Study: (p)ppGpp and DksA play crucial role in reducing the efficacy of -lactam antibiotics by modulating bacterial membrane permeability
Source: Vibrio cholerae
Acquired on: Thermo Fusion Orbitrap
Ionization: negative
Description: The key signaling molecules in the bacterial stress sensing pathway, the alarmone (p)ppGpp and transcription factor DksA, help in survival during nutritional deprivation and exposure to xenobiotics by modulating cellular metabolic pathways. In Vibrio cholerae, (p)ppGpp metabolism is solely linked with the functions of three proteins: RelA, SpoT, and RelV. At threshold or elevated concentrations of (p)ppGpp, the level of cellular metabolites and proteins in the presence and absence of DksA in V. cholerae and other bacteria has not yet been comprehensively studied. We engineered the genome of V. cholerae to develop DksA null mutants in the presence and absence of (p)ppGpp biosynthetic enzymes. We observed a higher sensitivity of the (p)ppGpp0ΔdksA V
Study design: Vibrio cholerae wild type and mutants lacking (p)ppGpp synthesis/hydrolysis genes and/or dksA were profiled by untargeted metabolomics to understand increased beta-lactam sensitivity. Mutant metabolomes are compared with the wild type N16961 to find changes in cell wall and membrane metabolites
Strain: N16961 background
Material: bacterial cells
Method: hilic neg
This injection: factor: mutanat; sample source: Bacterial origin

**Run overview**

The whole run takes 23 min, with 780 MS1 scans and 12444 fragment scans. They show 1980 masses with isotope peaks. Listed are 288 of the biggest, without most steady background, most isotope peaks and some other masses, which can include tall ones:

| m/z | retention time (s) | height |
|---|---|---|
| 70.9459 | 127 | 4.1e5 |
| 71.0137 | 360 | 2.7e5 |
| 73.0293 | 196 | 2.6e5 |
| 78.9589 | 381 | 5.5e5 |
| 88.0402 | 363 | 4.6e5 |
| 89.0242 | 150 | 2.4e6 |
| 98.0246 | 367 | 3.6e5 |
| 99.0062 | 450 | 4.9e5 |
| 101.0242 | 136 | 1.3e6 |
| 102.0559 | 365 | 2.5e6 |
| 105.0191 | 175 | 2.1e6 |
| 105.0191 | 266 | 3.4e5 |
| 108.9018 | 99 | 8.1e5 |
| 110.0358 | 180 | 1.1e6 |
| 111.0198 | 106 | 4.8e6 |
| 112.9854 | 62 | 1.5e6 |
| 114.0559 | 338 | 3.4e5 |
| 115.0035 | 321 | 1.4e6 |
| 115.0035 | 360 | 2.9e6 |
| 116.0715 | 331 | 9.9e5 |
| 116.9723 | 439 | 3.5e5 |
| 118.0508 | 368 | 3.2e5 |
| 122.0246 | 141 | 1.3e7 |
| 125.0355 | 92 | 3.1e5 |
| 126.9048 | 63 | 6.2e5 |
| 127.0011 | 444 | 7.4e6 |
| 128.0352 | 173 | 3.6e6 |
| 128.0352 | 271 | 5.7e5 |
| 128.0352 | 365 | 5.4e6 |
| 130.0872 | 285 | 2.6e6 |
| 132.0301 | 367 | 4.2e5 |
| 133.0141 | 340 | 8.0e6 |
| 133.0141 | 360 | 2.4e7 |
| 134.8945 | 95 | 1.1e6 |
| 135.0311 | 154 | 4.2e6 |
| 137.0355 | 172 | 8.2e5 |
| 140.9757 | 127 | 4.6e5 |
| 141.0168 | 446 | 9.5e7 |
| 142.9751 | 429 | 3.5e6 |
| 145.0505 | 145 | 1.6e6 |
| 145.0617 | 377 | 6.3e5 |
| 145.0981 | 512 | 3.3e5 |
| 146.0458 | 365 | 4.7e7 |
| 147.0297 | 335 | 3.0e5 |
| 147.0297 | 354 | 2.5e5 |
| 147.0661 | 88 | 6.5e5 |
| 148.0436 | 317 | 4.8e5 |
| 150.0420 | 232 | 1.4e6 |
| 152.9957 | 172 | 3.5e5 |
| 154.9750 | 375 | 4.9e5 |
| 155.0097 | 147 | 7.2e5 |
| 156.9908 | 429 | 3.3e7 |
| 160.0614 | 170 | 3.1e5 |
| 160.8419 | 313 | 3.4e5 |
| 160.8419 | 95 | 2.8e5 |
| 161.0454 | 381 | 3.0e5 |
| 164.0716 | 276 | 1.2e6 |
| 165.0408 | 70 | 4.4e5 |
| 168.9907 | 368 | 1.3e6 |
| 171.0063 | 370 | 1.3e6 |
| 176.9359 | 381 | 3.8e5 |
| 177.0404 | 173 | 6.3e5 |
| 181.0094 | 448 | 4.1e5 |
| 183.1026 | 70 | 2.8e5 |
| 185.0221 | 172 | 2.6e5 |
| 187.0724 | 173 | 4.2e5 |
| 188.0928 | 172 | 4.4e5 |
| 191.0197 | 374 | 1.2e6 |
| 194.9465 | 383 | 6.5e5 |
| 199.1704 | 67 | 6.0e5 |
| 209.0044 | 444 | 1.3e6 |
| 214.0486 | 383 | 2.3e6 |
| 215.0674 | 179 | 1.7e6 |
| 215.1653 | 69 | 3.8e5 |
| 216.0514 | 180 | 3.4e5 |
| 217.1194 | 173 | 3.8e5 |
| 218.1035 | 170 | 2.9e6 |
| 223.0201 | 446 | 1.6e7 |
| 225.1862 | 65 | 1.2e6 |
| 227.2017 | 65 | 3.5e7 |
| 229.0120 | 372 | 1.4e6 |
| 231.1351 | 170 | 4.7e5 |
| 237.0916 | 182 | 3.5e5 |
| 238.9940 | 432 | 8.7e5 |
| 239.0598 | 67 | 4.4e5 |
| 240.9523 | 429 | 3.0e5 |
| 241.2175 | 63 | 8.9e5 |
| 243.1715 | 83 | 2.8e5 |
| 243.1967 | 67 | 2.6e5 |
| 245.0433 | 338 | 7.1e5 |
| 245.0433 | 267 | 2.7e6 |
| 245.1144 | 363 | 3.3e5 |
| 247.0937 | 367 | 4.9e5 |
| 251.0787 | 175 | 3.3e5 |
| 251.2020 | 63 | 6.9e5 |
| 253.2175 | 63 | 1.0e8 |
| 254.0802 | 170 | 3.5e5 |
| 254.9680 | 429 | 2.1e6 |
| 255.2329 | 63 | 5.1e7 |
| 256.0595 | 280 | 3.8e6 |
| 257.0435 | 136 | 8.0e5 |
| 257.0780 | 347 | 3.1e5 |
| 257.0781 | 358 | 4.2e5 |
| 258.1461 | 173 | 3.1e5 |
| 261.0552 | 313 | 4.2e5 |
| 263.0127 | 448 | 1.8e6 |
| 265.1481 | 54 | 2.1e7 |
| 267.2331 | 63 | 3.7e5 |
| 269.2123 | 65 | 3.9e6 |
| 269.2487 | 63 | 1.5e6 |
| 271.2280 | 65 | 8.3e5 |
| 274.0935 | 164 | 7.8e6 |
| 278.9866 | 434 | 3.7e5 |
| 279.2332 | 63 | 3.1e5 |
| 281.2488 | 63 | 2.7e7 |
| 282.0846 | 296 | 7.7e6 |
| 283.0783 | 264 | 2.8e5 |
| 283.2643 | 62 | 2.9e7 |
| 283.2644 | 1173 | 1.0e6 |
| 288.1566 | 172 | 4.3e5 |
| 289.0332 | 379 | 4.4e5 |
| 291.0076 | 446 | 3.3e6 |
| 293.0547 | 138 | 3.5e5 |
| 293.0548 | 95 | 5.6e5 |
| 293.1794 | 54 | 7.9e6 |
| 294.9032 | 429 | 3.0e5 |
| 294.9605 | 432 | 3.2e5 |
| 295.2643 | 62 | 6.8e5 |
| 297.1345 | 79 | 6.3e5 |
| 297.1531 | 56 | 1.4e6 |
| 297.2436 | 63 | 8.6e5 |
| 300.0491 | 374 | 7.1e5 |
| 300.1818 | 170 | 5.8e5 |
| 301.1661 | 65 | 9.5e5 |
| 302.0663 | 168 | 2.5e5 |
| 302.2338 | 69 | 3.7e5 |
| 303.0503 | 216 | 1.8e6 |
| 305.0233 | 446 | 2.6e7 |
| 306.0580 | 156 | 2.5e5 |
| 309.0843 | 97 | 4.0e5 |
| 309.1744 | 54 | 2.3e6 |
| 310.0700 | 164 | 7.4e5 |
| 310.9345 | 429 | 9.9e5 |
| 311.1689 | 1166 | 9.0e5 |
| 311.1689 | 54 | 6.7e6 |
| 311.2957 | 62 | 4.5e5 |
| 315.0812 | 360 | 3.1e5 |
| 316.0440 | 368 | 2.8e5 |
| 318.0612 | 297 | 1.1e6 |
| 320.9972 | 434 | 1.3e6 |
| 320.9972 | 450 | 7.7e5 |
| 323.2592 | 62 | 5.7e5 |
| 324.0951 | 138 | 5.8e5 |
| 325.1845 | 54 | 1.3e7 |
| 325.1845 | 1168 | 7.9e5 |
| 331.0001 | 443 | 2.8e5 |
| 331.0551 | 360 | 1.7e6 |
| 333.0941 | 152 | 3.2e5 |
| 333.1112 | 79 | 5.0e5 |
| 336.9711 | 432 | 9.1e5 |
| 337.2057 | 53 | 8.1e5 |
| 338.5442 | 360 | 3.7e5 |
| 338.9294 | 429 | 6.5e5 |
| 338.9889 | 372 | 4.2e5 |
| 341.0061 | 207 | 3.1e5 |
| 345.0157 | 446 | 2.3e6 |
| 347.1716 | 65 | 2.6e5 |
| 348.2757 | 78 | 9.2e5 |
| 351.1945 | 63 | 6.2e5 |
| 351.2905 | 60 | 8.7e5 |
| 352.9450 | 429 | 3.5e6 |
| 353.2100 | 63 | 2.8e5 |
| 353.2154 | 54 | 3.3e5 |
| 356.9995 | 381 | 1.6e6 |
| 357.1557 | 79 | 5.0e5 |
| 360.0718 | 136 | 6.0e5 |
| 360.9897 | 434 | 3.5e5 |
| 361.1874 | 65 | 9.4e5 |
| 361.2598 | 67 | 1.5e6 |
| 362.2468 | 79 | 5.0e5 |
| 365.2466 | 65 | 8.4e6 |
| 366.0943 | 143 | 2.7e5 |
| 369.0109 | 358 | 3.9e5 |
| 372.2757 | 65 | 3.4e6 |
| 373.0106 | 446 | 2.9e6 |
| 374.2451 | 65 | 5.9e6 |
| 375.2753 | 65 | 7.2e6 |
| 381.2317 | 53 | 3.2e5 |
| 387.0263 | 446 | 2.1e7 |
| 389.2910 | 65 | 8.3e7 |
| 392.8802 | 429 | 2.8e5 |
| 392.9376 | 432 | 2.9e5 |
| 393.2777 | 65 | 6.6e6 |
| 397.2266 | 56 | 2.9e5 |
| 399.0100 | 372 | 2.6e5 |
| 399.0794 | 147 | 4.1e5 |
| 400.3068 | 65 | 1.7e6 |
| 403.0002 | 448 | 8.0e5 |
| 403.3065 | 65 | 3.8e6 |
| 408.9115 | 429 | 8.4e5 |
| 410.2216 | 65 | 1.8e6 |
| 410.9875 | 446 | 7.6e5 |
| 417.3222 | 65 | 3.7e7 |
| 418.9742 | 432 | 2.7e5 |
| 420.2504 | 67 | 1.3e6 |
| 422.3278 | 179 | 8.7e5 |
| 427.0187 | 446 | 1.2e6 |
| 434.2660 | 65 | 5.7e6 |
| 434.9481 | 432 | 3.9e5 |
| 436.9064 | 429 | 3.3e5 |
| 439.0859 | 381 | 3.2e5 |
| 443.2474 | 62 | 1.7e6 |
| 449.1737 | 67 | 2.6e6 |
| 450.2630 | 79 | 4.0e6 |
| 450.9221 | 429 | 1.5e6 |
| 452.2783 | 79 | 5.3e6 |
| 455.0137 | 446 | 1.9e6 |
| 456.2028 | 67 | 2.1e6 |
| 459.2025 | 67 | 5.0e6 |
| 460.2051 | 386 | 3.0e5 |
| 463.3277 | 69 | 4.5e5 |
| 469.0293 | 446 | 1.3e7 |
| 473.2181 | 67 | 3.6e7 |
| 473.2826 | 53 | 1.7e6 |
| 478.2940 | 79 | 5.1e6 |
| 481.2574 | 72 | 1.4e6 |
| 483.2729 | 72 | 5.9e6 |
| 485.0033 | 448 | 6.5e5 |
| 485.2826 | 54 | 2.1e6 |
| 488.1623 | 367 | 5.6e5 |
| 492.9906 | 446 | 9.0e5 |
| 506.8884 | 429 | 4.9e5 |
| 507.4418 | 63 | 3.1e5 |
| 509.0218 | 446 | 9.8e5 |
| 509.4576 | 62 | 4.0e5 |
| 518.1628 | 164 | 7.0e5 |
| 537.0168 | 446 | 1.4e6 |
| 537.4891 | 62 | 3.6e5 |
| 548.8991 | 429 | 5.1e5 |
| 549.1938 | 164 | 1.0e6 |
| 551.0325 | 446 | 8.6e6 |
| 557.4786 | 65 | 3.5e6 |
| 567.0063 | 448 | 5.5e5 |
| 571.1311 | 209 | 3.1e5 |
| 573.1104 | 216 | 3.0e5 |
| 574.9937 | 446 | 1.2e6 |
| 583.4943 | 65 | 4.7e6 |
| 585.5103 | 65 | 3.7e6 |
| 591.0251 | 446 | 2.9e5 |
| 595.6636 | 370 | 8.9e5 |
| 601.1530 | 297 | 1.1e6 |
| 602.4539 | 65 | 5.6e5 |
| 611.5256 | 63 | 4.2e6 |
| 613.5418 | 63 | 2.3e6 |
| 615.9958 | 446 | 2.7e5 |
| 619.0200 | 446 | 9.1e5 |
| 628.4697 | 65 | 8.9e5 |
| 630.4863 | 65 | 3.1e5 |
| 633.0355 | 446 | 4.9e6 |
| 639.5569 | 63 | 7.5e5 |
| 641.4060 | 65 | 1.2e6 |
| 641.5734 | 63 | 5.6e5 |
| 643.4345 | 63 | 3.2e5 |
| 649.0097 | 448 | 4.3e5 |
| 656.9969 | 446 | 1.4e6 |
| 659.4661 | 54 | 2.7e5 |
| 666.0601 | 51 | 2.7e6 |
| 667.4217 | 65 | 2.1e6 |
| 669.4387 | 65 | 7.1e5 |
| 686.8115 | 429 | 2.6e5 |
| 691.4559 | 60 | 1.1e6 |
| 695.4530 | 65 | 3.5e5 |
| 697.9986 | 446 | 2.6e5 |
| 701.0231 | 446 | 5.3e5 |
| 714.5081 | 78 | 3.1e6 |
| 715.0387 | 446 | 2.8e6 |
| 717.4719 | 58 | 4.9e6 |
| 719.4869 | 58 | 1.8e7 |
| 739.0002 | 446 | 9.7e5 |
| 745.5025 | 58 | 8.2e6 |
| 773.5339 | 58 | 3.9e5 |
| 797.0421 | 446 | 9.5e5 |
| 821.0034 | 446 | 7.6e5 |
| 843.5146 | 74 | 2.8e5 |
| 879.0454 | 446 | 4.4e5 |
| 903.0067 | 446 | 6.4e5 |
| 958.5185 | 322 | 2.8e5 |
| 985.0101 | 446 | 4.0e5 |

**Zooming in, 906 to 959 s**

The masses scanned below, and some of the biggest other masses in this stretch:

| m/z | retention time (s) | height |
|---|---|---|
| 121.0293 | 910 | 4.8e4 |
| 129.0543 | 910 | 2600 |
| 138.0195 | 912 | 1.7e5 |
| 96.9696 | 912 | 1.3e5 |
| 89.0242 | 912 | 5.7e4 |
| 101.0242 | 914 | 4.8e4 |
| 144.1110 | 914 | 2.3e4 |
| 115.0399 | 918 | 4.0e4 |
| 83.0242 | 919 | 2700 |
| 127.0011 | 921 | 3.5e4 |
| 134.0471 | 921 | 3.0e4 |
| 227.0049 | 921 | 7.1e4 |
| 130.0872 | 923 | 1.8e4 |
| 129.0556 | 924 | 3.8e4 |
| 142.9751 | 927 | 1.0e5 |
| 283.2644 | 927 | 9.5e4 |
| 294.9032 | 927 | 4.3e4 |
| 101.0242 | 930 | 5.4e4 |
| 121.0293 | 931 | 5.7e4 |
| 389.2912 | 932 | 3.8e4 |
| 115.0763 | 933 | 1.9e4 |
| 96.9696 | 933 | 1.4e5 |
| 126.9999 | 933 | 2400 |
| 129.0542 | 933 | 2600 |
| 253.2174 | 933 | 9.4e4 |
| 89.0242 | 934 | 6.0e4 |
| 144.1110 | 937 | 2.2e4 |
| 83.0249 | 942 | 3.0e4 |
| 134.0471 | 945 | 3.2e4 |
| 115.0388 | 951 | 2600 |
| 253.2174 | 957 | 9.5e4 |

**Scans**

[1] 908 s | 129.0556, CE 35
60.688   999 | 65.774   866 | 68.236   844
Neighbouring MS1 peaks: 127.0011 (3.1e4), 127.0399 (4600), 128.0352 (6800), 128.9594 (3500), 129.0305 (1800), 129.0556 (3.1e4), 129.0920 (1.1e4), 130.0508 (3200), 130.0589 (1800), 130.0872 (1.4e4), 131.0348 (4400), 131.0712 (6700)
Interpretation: Composition C6H9O3-; not identified further. A better scan would help confirm this. Much of the strong signal is not assigned to this ion.

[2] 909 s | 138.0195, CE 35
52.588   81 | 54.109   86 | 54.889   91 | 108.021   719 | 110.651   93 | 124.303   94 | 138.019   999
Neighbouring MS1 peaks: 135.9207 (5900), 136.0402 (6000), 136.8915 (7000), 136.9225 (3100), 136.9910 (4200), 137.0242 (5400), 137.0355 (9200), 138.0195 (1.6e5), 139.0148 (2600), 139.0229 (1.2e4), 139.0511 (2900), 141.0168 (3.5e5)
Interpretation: Composition C6H4NO3-; not identified further. A better scan would help confirm this.

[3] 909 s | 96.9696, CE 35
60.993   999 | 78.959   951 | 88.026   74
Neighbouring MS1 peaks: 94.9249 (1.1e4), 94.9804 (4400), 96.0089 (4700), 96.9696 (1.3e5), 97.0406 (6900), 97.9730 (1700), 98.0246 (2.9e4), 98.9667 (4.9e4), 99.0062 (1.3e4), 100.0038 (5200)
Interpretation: Best ion formula, uncertain: CH2ClO3-. A better scan would help confirm this. (p = 0.88).
Annotated peaks: 60.993 = CHO3- (HCl lost) | 78.959 = CClO2- (H2O lost)

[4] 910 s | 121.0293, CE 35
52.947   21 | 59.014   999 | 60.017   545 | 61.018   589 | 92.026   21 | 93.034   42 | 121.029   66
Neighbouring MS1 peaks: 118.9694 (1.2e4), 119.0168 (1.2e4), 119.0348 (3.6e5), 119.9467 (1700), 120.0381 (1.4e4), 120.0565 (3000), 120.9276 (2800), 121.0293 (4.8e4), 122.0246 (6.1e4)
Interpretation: Likely formula C7H6O2 ([M-H]-, ion C7H5O2-). Much of the strong signal is not assigned to this ion.

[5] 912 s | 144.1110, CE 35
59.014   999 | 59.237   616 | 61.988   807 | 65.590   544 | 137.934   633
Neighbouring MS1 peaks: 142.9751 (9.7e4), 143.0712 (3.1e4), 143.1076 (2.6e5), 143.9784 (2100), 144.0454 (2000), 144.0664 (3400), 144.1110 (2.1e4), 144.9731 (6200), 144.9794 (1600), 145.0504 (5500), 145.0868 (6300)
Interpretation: Composition C8H15O2-; not identified further. The selected precursor is its M+1 isotope peak.

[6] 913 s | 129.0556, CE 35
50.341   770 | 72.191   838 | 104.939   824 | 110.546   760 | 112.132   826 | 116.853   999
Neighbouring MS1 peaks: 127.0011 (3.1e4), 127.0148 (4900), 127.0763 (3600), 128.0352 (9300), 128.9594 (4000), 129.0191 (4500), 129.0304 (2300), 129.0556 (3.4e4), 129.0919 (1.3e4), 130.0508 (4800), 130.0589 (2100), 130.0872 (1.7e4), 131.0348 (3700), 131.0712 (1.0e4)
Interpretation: Best ion formula, uncertain: C6H9O3-. A better scan would help confirm this. Much of the strong signal is not assigned to this ion.

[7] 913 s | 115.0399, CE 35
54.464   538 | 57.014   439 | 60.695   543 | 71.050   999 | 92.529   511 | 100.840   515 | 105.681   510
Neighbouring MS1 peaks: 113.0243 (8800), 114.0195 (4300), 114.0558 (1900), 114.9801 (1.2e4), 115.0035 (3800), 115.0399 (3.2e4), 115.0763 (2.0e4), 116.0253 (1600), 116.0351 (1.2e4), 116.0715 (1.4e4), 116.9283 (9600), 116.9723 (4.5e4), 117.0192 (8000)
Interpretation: Composition C5H7O3-; not identified further. A better scan would help confirm this. Much of the strong signal is not assigned to this ion. The spectrum may be mixed.

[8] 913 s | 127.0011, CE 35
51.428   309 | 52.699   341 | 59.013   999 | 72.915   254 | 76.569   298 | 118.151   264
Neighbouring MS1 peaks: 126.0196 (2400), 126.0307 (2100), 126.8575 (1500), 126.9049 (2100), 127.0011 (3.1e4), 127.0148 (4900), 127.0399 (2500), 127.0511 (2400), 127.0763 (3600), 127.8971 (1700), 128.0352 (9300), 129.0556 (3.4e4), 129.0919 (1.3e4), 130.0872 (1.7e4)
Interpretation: Composition C3H4NaO4-; not identified further. This ion alone may not settle the call. Much of the strong signal is not assigned to this ion.

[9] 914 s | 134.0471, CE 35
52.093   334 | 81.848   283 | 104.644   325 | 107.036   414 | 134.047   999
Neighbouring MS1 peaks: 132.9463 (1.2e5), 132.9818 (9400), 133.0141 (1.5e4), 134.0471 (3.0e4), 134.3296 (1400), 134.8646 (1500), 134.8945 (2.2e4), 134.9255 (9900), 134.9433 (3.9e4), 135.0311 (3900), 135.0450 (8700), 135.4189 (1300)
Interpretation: Composition C5H4N5-; not identified further. A better scan would help confirm this.

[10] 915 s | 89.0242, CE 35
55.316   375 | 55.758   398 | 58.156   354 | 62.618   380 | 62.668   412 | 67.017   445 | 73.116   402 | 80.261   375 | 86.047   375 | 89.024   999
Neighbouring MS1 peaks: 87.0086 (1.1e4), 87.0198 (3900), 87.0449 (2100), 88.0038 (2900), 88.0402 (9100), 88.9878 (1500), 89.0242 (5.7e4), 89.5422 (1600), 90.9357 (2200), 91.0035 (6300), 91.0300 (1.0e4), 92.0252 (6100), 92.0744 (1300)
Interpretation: Composition C3H5O3-; not identified further. May be an in-source fragment. Much of the strong signal is not assigned to this ion.

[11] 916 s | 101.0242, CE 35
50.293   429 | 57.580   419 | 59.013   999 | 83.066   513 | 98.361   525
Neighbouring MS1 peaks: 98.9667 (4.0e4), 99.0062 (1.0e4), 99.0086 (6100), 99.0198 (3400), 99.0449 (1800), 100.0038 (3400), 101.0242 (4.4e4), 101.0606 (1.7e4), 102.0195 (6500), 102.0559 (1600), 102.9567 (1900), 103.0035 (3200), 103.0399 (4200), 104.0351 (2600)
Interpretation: Composition C4H5O3-; not identified further. A better scan would help confirm this. Much of the strong signal is not assigned to this ion.

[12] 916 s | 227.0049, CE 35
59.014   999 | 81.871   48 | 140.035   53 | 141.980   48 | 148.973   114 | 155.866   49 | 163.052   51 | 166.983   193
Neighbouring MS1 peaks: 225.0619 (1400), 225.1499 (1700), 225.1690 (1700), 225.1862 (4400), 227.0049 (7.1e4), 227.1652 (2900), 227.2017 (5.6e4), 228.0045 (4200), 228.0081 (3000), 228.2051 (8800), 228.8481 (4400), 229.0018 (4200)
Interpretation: Losses from the precursor: C2H4O2 to 166.983. Ranked ion formulas (unconfirmed): C6H11O5S2- 0.38.

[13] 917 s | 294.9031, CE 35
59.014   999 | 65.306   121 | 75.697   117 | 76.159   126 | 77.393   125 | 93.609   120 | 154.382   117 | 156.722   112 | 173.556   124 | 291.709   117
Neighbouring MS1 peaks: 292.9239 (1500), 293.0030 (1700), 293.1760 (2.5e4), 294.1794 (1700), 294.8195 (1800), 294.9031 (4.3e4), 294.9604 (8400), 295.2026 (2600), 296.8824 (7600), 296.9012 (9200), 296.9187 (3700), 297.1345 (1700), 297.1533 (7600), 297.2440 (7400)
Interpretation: Reads as salt cluster ion (C4H6O8ClK2-). A better scan would help confirm this. (p = 0.95)

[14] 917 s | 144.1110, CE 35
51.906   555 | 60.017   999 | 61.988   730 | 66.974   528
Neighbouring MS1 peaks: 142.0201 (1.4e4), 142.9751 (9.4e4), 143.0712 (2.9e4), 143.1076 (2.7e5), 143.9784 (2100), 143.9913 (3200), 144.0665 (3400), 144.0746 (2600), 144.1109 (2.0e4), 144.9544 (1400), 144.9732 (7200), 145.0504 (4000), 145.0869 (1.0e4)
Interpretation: Best ion formula, uncertain: C8H15O2-. The selected precursor is its M+1 isotope peak.

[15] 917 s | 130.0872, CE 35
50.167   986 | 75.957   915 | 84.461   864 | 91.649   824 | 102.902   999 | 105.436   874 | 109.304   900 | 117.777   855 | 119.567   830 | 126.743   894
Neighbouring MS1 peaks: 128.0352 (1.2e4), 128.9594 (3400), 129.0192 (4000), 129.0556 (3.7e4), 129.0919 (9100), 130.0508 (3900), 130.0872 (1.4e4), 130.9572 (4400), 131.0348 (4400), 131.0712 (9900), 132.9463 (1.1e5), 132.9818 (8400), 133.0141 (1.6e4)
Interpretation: Best ion formula, uncertain: C6H12NO2-. A better scan would help confirm this. Much of the strong signal is not assigned to this ion.

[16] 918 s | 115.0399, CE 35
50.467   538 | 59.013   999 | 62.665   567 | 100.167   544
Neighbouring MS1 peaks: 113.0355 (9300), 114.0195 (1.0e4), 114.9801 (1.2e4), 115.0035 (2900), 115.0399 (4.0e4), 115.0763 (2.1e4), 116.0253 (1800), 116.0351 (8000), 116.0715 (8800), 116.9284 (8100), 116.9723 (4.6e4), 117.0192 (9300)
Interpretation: Composition C5H7O3-; not identified further. A better scan would help confirm this. Much of the strong signal is not assigned to this ion.

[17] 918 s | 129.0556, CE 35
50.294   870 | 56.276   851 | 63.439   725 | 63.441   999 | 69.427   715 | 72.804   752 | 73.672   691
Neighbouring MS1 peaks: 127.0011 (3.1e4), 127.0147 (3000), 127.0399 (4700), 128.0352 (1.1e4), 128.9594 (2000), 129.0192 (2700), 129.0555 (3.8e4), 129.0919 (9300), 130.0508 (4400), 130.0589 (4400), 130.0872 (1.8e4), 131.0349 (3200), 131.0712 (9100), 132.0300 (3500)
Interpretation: Composition C6H9O3-; not identified further. A better scan would help confirm this. Much of the strong signal is not assigned to this ion.

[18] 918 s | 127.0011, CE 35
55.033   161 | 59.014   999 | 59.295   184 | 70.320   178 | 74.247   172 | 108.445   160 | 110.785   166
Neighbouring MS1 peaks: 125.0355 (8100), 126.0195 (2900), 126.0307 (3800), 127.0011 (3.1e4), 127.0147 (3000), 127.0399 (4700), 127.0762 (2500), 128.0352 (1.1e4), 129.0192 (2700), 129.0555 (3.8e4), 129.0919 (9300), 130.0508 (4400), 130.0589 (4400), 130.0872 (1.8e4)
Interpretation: Best ion formula, uncertain: C3H4NaO4-. This ion alone may not settle the call. Much of the strong signal is not assigned to this ion.

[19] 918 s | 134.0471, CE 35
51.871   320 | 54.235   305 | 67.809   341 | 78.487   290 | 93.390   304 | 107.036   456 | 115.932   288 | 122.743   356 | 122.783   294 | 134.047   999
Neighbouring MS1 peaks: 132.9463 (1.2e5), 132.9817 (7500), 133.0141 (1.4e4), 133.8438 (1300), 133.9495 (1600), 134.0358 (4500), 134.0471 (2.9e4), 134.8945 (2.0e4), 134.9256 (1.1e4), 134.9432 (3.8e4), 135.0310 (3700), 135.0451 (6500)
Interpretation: Composition C5H4N5-; not identified further. A better scan would help confirm this. Much of the strong signal is not assigned to this ion.

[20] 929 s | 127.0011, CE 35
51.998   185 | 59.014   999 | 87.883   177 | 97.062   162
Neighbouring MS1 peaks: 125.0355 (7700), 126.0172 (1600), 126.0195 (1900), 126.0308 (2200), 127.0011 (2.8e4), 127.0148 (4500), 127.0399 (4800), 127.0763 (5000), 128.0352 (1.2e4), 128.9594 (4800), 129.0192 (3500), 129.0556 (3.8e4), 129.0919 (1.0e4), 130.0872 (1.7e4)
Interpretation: Composition C3H4NaO4-; not identified further. This ion alone may not settle the call. (p = 0.92).
Annotated peaks: 59.014 = C2H3O2- (CHNaO2 lost)

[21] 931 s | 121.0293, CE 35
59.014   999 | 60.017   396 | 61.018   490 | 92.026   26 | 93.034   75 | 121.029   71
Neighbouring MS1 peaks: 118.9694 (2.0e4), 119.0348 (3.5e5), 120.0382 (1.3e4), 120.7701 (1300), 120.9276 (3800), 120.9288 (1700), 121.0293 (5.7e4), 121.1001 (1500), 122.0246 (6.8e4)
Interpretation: Likely formula C7H6O2 ([M-H]-, ion C7H5O2-).

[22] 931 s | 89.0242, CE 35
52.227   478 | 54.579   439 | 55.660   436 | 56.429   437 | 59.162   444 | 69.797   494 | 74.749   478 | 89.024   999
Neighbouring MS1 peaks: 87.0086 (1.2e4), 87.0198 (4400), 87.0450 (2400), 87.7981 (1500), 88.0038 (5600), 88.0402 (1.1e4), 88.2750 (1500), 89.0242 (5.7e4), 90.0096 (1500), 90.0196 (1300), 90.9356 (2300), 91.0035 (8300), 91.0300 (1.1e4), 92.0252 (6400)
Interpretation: Best ion formula, uncertain: C3H5O3-. May be an in-source fragment. Much of the strong signal is not assigned to this ion.

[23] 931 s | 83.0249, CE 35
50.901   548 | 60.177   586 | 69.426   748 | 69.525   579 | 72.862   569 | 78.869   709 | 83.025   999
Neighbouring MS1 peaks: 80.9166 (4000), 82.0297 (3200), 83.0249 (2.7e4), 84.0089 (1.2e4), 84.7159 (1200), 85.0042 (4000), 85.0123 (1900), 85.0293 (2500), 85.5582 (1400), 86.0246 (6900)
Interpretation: Best ion formula, uncertain: C3H3N2O-. A better scan would help confirm this. Much of the strong signal is not assigned to this ion.

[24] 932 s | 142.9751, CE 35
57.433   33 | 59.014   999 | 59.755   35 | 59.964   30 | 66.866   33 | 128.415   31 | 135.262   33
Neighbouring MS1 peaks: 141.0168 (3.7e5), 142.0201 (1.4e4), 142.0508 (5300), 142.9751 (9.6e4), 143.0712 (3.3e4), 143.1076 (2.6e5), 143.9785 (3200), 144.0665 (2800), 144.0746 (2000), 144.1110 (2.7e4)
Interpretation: Best ion formula, uncertain: C2H4ClO5-. This ion alone may not settle the call. (p = 0.78) The spectrum may be mixed.

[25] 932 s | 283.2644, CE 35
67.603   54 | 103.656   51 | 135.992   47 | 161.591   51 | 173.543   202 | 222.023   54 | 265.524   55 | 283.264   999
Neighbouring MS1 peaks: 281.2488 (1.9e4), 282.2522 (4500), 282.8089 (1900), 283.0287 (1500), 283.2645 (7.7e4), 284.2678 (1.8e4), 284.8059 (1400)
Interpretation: Best ion formula, uncertain: C18H35O2-. A better scan would help confirm this.

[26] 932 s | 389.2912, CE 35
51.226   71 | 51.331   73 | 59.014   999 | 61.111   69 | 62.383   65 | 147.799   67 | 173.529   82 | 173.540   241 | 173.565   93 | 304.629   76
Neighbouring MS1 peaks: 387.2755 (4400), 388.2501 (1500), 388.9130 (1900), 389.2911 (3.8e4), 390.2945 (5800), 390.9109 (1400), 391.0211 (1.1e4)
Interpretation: Composition C21H41O6-; not identified further. A better scan would help confirm this. (p = 0.95).
Annotated peaks: 59.014 = C2H3O2-

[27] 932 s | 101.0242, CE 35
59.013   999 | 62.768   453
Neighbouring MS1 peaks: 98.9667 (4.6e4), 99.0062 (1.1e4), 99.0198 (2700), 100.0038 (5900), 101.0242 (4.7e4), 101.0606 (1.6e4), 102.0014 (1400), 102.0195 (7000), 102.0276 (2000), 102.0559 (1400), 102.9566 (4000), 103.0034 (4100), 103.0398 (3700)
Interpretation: Composition C4H5O3-; not identified further. A better scan would help confirm this. (p = 0.94).
Annotated peaks: 59.013 = C2H3O2- (C2H2O lost)

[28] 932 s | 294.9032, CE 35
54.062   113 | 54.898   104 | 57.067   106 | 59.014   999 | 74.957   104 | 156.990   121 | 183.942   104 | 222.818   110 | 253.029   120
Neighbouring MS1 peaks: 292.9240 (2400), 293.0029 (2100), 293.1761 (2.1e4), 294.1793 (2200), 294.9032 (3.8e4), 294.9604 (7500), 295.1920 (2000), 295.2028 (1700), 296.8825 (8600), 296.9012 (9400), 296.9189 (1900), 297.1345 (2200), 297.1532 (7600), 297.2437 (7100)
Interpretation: Reads as salt cluster ion (C4H6O8ClK2-). A better scan would help confirm this. (p = 0.95)

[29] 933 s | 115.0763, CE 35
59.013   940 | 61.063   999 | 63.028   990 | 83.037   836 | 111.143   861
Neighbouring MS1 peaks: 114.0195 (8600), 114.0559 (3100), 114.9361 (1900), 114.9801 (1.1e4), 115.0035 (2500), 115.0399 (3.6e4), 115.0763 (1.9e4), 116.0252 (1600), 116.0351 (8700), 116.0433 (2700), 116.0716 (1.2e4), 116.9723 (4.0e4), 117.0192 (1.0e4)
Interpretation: Composition C6H11O2-; not identified further. A better scan would help confirm this. Much of the strong signal is not assigned to this ion. The spectrum may be mixed.

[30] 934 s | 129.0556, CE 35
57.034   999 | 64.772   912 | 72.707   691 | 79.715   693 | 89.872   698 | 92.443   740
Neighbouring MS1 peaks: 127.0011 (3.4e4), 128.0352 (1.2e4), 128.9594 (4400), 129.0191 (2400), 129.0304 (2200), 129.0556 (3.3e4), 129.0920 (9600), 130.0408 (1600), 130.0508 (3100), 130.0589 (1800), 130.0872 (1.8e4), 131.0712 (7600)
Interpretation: Composition C6H9O3-; not identified further. A better scan would help confirm this. Much of the strong signal is not assigned to this ion.

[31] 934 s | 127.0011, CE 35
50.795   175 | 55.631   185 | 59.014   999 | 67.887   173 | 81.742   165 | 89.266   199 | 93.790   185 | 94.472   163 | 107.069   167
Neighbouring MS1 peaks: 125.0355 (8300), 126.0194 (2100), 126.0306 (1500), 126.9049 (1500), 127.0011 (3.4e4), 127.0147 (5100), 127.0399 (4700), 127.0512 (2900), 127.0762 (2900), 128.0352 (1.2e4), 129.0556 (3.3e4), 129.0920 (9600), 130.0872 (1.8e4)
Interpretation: Best ion formula, uncertain: C3H4NaO4-. This ion alone may not settle the call. Much of the strong signal is not assigned to this ion.

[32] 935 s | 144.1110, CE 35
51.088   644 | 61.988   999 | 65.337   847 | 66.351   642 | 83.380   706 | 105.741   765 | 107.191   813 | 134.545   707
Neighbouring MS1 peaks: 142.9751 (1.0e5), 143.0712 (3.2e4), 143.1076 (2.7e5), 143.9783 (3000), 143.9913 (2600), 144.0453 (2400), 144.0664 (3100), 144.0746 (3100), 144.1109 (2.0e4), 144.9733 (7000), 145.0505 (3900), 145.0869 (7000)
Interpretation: Best ion formula, uncertain: C8H15O2-. The selected precursor is its M+1 isotope peak.

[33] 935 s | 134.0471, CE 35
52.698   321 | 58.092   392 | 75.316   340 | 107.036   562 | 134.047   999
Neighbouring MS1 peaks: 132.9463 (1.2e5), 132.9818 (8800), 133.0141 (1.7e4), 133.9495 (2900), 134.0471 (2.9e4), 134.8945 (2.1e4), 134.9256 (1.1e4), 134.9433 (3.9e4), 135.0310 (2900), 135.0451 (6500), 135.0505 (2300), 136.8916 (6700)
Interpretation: Composition C5H4N5-; not identified further. A better scan would help confirm this.

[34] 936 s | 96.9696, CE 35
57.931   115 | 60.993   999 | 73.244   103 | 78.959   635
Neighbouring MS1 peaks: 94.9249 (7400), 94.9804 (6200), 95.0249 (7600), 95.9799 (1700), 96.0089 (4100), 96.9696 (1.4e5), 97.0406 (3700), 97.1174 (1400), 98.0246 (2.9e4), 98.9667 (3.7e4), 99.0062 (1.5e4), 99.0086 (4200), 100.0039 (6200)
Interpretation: Best ion formula, uncertain: CH2ClO3-. A better scan would help confirm this. (p = 0.83).
Annotated peaks: 60.993 = CHO3- (HCl lost) | 78.959 = CClO2- (H2O lost)

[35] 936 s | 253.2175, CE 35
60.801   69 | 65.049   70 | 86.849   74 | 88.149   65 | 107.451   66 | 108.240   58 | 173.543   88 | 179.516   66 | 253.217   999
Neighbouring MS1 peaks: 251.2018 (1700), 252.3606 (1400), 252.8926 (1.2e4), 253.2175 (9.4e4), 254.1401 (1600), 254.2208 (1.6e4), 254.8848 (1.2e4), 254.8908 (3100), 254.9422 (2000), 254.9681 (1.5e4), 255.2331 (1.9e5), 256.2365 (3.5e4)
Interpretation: Best ion formula, uncertain: C16H29O2-. A better scan would help confirm this.

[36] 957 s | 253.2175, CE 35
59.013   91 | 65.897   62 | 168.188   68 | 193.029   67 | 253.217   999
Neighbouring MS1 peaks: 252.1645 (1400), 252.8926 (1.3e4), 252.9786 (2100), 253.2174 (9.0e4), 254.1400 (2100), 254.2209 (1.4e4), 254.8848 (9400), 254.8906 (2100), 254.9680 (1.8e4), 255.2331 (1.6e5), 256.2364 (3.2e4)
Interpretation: Composition C16H29O2-; not identified further. (p = 0.98).
Structure candidates for C16H30O2 [M-H]-, most likely first: 11Z-Tetradecenyl acetate, CCC=CCCCCCCCCCCOC(C)=O (25%) | 12-methyltridec-11-enyl acetate, CC(=O)OCCCCCCCCCCC=C(C)C (3%) | not listed (72%)
Annotated peaks: 59.013 = C2H3O2- | 253.217 = C16H29O2- precursor

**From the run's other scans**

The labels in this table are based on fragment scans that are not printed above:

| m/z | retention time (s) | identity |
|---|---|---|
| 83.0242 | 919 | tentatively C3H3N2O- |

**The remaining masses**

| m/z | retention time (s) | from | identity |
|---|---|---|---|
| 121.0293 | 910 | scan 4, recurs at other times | probably C7H6O2 [M-H]- (the spectrum may be mixed) (perhaps background, or a peak's tail) |
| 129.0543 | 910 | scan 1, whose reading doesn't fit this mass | unknown |
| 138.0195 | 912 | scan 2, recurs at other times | probably C6H4NO3- (perhaps background, or a peak's tail) |
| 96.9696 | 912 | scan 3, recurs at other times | tentatively CH2ClO3- (perhaps background, or a peak's tail) |
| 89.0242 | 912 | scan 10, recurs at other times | probably C3H5O3- (the spectrum may be mixed) (perhaps background, or a peak's tail) |
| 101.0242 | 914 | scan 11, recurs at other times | probably C4H5O3- (the spectrum may be mixed) (perhaps background, or a peak's tail) |
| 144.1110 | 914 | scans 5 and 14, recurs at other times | perhaps an isotope peak of C8H15O2- (perhaps background, or a peak's tail) |
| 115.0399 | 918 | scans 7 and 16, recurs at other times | probably C5H7O3- (the spectrum may be mixed) (perhaps background, or a peak's tail) |
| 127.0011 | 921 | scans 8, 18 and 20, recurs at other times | probably C3H4NaO4- (the spectrum may be mixed) (perhaps background, or a peak's tail) |
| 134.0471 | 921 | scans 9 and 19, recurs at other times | probably C5H4N5- (perhaps background, or a peak's tail) |
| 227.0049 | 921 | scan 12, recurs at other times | unknown (perhaps background, or a peak's tail) |
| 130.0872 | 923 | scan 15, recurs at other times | tentatively C6H12NO2- (the spectrum may be mixed) (perhaps background, or a peak's tail) |
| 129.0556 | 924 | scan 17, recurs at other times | probably C6H9O3- (the spectrum may be mixed) (perhaps background, or a peak's tail) |
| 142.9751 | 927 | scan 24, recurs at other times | tentatively C2H4ClO5- (the spectrum may be mixed) (perhaps background, or a peak's tail) |
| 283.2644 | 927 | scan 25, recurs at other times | tentatively C18H35O2- (perhaps background, or a peak's tail) |
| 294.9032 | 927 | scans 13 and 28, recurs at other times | probably a salt cluster ion (perhaps background, or a peak's tail) |
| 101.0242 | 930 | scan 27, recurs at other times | probably C4H5O3- (perhaps background, or a peak's tail) |
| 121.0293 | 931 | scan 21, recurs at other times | probably C7H6O2 [M-H]- (perhaps background, or a peak's tail) |
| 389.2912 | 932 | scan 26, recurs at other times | probably C21H41O6- (perhaps background, or a peak's tail) |
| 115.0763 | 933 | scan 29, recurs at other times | probably C6H11O2- (the spectrum may be mixed) (perhaps background, or a peak's tail) |
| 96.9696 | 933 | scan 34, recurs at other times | tentatively CH2ClO3- (perhaps background, or a peak's tail) |
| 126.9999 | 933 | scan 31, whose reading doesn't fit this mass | unknown |
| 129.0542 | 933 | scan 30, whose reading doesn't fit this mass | unknown |
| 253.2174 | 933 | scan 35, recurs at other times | tentatively C16H29O2- (perhaps background, or a peak's tail) |
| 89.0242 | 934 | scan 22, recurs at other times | tentatively C3H5O3- (the spectrum may be mixed) (perhaps background, or a peak's tail) |
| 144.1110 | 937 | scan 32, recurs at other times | perhaps an isotope peak of C8H15O2- (perhaps background, or a peak's tail) |
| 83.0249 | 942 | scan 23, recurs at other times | tentatively C3H3N2O- (the spectrum may be mixed) (perhaps background, or a peak's tail) |
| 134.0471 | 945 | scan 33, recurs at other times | probably C5H4N5- (perhaps background, or a peak's tail) |
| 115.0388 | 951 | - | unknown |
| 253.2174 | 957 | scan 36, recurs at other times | C16H29O2- (perhaps background, or a peak's tail) |